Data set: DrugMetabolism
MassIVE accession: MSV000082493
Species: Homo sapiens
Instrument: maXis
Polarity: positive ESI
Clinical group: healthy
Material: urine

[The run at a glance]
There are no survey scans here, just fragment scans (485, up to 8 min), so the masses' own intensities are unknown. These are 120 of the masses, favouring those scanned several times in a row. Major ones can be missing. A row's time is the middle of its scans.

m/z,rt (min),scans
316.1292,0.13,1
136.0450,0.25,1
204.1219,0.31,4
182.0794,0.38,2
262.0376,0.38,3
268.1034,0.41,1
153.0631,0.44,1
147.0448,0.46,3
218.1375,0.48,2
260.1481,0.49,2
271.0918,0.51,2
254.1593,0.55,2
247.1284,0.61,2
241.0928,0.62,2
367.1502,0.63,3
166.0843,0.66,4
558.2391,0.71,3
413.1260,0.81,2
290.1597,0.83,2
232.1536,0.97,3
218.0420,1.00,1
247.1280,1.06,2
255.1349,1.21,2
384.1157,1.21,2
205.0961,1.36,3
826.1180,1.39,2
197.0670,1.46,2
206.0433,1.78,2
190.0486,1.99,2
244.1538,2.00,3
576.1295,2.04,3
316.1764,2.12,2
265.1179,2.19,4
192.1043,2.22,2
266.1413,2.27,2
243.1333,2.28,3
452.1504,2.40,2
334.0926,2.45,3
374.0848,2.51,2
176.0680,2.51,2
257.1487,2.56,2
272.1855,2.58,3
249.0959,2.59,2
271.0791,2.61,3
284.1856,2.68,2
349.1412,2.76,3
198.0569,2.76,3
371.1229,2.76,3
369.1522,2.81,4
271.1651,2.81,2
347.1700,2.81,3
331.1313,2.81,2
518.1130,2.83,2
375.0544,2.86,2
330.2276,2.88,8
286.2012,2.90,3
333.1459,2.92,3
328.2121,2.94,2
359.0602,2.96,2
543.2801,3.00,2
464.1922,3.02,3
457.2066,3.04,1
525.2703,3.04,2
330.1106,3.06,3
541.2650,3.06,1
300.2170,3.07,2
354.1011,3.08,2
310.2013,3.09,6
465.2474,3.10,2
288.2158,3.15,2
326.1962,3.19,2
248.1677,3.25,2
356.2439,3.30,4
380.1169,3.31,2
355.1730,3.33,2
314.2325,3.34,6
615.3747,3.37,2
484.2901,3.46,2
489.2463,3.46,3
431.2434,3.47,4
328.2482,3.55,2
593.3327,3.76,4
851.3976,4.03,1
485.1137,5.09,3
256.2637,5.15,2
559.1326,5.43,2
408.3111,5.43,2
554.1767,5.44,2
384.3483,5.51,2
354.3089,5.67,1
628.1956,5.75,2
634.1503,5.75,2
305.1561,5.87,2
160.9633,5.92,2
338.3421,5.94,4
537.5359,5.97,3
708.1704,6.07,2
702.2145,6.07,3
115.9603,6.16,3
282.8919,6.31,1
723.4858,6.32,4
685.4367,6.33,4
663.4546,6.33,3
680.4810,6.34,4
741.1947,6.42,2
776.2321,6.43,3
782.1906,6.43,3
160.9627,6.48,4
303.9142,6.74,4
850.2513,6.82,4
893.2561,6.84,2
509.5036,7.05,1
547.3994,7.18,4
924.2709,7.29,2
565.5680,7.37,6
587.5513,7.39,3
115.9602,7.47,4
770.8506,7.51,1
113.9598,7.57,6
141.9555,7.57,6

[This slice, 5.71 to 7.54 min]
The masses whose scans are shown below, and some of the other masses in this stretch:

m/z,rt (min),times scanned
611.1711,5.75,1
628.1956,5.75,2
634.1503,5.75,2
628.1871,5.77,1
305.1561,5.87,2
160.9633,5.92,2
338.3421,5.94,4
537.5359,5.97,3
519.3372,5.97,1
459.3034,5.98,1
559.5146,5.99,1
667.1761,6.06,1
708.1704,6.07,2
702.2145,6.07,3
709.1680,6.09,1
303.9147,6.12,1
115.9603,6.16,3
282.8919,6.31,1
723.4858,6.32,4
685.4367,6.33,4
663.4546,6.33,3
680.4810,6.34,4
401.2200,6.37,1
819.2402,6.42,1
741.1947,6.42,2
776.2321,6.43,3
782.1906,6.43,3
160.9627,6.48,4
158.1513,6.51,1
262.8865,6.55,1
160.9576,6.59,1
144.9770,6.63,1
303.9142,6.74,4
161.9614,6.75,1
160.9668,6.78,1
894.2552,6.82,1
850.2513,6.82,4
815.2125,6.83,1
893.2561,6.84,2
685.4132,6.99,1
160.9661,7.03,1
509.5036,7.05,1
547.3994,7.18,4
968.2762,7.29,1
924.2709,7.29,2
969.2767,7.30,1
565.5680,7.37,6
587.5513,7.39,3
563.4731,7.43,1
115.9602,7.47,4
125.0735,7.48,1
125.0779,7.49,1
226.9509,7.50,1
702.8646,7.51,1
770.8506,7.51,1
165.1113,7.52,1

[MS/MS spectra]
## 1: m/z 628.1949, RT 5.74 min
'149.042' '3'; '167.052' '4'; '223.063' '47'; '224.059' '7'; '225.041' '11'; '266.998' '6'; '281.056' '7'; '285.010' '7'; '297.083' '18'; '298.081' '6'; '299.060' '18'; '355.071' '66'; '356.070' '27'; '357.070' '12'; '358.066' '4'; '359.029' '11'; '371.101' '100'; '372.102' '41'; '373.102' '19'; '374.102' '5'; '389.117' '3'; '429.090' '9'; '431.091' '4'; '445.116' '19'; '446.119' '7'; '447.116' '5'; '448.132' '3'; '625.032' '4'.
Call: Reads as siloxane background ion.

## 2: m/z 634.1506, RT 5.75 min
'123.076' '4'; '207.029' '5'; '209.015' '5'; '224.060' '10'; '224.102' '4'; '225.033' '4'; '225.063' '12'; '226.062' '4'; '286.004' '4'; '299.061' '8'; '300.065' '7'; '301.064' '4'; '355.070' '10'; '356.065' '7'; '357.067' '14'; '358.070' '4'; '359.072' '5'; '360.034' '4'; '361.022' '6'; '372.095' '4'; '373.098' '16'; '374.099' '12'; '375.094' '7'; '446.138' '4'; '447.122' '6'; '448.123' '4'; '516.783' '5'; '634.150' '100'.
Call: Best ion formula, uncertain: C27H30NaO16+. What was isolated is the M+1 isotope of that ion.

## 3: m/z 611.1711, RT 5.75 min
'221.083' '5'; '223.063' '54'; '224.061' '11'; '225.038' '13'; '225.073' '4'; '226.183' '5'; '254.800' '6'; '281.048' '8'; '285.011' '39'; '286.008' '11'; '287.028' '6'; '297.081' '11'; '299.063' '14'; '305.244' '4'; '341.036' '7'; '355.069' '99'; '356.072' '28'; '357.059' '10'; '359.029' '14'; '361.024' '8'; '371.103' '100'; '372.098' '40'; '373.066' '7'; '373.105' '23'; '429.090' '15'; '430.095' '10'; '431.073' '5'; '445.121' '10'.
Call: Reads as siloxane background ion.

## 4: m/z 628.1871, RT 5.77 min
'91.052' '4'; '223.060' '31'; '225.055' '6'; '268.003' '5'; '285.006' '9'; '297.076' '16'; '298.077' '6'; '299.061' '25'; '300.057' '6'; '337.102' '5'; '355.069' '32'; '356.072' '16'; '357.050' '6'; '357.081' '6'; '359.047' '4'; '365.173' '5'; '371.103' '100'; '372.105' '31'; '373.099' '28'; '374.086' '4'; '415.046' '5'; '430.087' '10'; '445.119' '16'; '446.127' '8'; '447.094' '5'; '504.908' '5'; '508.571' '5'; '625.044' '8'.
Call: Fragments: 445.119 C15H25O15+, 299.061 C9H15O11+, 223.060 C11H11O5+. Best ion formula, uncertain: C27H34NO16+.

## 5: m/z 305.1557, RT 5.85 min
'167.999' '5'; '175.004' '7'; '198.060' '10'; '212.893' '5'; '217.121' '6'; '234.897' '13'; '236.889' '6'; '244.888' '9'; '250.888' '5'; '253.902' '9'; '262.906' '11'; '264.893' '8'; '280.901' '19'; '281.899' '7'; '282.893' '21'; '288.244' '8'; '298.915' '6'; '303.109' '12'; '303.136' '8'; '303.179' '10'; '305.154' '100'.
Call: Best ion formula, uncertain: C16H22ClN4+. This scan alone may not settle the call.

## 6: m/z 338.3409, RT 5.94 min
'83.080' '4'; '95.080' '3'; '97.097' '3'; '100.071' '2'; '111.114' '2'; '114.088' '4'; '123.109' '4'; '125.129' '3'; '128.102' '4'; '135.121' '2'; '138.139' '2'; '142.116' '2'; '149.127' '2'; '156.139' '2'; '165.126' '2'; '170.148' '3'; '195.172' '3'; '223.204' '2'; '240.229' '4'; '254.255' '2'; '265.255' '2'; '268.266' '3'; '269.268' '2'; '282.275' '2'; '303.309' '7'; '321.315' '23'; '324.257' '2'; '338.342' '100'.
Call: Mass differences fit NH3 to 321.315. Assigned ions: 321.315 C22H41O+, 282.275 C18H36NO+, 240.229 C15H30NO+, 223.204 C15H27O+, 195.172 C13H23O+, 156.139 C9H18NO+. Likely the lipid FA 22:1 amide (C22H43NO, [M+H]+).

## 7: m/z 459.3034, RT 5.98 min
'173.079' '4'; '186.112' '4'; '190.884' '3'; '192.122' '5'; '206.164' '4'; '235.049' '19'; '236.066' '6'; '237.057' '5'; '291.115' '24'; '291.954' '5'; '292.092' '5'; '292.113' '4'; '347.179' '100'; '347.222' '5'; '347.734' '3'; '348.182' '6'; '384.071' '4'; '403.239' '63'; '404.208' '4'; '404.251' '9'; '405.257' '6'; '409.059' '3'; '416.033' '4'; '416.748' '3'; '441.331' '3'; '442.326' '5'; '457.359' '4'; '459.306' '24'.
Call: Mass differences fit C4H8 to 403.239. Best ion formula, uncertain: C30H39N2O2+. This scan alone may not settle the call.

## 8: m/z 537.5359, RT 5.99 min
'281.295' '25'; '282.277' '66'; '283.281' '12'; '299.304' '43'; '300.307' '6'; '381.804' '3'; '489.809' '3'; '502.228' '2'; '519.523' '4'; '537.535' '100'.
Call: Assigned ions: 519.523 C34H67N2O+, 299.304 C18H39N2O+, 282.277 C18H36NO+, 281.295 C18H37N2+. [M+H]+ of C34H68N2O2; a weak lead is N-[2-(hexadecanoylamino)ethyl]hexadecanamide, CCCCCCCCCCCCCCCC(=O)NCCNC(=O)CCCCCCCCCCCCCCC or something close to it. Likely class: Fatty Acyls.

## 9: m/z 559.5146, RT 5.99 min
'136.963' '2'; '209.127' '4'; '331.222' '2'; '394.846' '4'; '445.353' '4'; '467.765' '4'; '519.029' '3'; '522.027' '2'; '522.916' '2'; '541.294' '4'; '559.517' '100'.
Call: Appears at about the same time as scan 8, and together they fit one molecule, C34H68N2O2, as [M+H]+ there and [M+Na]+ here. The ion is then C34H68N2NaO2+.

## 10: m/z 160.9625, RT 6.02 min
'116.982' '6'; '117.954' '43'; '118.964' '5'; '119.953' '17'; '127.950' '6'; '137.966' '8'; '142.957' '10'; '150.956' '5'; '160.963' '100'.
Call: Reads as inorganic or metal-containing ion.

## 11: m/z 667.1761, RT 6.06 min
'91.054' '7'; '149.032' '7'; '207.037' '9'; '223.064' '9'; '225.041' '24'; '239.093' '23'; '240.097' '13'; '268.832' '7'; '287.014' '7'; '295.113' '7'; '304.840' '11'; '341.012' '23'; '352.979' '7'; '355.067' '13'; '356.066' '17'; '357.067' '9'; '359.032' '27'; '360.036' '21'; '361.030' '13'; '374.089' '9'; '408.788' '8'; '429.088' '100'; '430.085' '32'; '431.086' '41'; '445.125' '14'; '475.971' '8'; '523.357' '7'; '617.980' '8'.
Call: Reads as siloxane background ion. This scan alone may not settle the call.

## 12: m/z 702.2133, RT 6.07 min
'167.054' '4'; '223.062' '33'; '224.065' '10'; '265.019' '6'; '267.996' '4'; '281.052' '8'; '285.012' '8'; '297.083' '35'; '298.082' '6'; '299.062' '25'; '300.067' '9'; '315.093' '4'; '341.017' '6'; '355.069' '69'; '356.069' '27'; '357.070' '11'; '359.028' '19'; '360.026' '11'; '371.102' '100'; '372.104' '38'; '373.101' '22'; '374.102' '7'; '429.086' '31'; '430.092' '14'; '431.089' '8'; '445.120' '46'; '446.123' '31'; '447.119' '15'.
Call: Reads as siloxane background ion.

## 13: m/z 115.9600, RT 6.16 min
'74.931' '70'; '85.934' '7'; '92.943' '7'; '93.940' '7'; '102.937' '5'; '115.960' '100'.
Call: Reads as inorganic or metal-containing ion.

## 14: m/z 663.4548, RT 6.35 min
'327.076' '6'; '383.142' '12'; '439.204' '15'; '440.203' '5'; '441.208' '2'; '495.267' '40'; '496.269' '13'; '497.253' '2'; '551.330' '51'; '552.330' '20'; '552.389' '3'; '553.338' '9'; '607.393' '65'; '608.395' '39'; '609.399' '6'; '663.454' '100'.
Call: Assigned ions: 607.393 C38H56O4P+, 551.330 C34H48O4P+, 495.267 C30H40O4P+. [M+H]+ of Tris(2,4-di-tert-butylphenyl)phosphate (C42H63O4P); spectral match. CC(C)(C)c1ccc(OP(=O)(Oc2ccc(C(C)(C)C)cc2C(C)(C)C)Oc2ccc(C(C)(C)C)cc2C(C)(C)C)c(C(C)(C)C)c1. Class: Organic acids and derivatives > Organic phosphoric acids and derivatives.

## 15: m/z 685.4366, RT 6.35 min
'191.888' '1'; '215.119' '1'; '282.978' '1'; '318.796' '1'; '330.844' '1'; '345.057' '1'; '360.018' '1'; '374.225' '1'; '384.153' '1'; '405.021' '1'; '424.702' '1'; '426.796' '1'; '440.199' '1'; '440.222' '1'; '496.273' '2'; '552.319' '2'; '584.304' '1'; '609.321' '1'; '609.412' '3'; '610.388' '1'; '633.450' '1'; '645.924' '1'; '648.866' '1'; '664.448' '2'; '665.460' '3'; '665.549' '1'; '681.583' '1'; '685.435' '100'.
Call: Comes out with scan 14, and together they fit one molecule, C42H63O4P, as [M+H]+ there and [M+Na]+ here. That would make the ion C42H63NaO4P+.

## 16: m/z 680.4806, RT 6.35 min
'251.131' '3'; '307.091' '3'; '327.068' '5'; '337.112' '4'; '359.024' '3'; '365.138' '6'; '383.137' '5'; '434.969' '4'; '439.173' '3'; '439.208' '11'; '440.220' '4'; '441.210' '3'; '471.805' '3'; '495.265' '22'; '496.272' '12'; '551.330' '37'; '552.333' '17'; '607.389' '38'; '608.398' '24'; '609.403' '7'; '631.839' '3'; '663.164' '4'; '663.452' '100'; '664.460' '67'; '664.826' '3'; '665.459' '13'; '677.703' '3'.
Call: Elutes with scan 14, and the two masses fit one molecule, C42H63O4P, as [M+H]+ there and [M+NH4]+ here. Mass differences fit NH3 to 663.452. Assigned ions: 663.452 C42H64O4P+, 607.389 C38H56O4P+. [M+NH4]+ of C42H63O4P, probably Tris(2,4-di-tert-butylphenyl)phosphate, CC(C)(C)c1ccc(OP(=O)(Oc2ccc(C(C)(C)C)cc2C(C)(C)C)Oc2ccc(C(C)(C)C)cc2C(C)(C)C)c(C(C)(C)C)c1. Likely class: Organic phosphoric acids and derivatives.
Ranked candidates for C42H63O4P [M+NH4]+: 0.77 Tris(2,4-di-tert-butylphenyl)phosphate, CC(C)(C)c1ccc(OP(=O)(Oc2ccc(C(C)(C)C)cc2C(C)(C)C)Oc2ccc(C(C)(C)C)cc2C(C)(C)C)c(C(C)(C)C)c1; 0.23 not listed

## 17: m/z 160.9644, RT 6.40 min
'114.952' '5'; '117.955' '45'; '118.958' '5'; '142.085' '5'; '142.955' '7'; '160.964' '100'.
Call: Reads as inorganic or metal-containing ion.

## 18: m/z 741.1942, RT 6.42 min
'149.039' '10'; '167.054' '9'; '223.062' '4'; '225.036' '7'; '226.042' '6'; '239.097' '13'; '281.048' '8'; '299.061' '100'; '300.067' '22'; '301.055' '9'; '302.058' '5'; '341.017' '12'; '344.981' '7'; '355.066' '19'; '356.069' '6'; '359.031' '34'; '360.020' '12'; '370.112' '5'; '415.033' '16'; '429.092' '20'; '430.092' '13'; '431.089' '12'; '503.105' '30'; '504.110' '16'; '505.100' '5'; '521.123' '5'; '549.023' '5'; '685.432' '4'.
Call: Reads as siloxane background ion.

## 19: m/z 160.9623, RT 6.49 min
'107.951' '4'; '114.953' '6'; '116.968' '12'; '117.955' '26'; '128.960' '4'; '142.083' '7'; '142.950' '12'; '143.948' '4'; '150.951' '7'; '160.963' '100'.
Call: Reads as inorganic or metal-containing ion. This scan alone may not settle the call.

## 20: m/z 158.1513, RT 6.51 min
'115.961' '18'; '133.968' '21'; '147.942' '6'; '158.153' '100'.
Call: Best ion formula, uncertain: C9H20NO+.

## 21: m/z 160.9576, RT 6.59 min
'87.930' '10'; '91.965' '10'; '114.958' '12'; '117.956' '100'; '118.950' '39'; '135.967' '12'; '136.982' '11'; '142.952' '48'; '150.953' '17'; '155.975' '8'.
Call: Reads as inorganic or metal-containing ion.

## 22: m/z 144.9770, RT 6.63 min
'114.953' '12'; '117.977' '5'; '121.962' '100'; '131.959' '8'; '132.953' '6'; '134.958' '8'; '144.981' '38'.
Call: Reads as inorganic or metal-containing ion.

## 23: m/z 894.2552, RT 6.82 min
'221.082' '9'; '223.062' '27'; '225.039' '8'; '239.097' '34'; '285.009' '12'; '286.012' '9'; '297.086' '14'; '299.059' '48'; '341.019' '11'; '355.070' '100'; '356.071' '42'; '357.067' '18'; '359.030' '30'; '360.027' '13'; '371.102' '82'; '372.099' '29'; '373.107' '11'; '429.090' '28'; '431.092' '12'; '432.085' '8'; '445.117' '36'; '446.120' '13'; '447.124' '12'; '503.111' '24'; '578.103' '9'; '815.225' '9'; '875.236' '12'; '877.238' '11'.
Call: Reads as siloxane background ion.

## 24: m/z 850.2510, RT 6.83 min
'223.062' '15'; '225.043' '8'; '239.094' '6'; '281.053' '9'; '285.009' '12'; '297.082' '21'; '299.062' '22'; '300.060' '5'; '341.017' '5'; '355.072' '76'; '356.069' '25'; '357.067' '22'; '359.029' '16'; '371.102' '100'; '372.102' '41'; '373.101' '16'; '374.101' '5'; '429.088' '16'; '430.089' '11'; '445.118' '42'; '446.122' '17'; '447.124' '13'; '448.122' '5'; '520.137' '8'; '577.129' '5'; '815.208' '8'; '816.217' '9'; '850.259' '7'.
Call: Reads as siloxane background ion.

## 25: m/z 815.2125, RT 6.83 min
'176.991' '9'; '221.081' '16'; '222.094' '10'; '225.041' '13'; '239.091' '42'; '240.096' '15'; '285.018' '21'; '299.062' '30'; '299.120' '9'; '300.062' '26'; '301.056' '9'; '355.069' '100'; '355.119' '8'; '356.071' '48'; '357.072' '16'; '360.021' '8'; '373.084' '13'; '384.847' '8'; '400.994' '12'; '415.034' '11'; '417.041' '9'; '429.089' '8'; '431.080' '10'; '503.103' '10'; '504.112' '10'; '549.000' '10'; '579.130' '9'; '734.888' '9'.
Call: Reads as siloxane background ion. This scan alone may not settle the call.

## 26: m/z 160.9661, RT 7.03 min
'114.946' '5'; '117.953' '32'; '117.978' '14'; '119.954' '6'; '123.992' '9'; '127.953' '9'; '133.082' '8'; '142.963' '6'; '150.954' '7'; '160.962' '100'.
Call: Reads as inorganic or metal-containing ion. This scan alone may not settle the call.

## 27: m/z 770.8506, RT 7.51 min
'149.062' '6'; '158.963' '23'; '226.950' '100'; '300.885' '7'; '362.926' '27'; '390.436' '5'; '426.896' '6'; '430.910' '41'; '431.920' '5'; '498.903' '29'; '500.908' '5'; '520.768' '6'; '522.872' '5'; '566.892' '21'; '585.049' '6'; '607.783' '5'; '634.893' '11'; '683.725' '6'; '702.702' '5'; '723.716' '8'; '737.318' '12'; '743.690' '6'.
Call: Reads as salt cluster ion.

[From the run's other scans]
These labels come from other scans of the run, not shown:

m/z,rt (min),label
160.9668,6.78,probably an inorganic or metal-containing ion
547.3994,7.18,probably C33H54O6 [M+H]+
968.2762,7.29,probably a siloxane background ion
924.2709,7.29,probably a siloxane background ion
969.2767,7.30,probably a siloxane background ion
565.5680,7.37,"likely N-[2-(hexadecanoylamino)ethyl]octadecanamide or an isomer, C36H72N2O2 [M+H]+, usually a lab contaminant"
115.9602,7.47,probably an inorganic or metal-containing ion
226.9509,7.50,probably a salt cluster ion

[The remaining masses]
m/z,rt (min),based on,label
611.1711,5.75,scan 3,probably a siloxane background ion
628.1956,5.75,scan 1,probably a siloxane background ion
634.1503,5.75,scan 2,perhaps an isotope peak of C27H30NaO16+
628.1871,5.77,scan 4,tentatively C27H34NO16+
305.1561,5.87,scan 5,tentatively C16H22ClN4+
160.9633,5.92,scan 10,probably an inorganic or metal-containing ion
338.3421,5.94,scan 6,"likely FA 22:1 amide, C22H43NO [M+H]+, usually a lab contaminant"
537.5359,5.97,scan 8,"tentatively N-[2-(hexadecanoylamino)ethyl]hexadecanamide or an isomer, C34H68N2O2 [M+H]+, usually a lab contaminant"
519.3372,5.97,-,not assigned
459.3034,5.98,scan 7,tentatively C30H39N2O2+
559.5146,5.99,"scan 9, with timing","probably [M+Na]+ of the molecule that gives 537.5359 (tentatively N-[2-(hexadecanoylamino)ethyl]hexadecanamide or an isomer), usually a lab contaminant"
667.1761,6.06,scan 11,probably a siloxane background ion
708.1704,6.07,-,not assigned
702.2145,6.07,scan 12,probably a siloxane background ion
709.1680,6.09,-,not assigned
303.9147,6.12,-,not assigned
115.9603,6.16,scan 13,probably an inorganic or metal-containing ion
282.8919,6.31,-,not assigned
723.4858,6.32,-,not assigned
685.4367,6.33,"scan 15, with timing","probably [M+Na]+ of the molecule that gives 663.4546 (putatively Tris(2,4-di-tert-butylphenyl)phosphate), usually a lab contaminant"
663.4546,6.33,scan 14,"putatively Tris(2,4-di-tert-butylphenyl)phosphate, C42H63O4P [M+H]+, usually a lab contaminant"
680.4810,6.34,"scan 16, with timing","probably [M+NH4]+ of the molecule that gives 663.4546 (putatively Tris(2,4-di-tert-butylphenyl)phosphate), usually a lab contaminant"
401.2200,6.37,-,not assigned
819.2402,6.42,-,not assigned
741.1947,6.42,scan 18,probably a siloxane background ion
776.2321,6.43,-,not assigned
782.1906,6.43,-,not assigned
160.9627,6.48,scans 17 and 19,probably an inorganic or metal-containing ion
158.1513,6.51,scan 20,tentatively C9H20NO+
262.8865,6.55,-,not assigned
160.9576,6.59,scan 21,probably an inorganic or metal-containing ion
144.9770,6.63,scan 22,probably an inorganic or metal-containing ion
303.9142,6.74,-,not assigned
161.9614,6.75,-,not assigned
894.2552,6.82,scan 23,probably a siloxane background ion
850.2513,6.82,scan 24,probably a siloxane background ion
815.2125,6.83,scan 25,probably a siloxane background ion
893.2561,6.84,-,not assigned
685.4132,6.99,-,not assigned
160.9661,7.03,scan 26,probably an inorganic or metal-containing ion
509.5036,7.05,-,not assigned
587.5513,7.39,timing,"probably [M+Na]+ of the molecule that gives 565.5680 (likely N-[2-(hexadecanoylamino)ethyl]octadecanamide or an isomer), usually a lab contaminant"
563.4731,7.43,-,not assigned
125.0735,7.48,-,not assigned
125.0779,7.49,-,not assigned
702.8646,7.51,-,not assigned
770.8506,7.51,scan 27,probably a salt cluster ion
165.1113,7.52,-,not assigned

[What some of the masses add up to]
- At 5.97 min, 2 masses probably come from one molecule, tentatively N-[2-(hexadecanoylamino)ethyl]hexadecanamide or an isomer (C34H68N2O2), usually a lab contaminant: 537.5359 [M+H]+ and 559.5146 [M+Na]+.
- At 6.33 min, 3 masses probably come from one molecule, putatively Tris(2,4-di-tert-butylphenyl)phosphate (C42H63O4P), usually a lab contaminant: 663.4546 [M+H]+, 685.4367 [M+Na]+ and 680.4810 [M+NH4]+.
- At 7.37 min, 2 masses probably come from one molecule, likely N-[2-(hexadecanoylamino)ethyl]octadecanamide or an isomer (C36H72N2O2), usually a lab contaminant: 565.5680 [M+H]+ and 587.5513 [M+Na]+.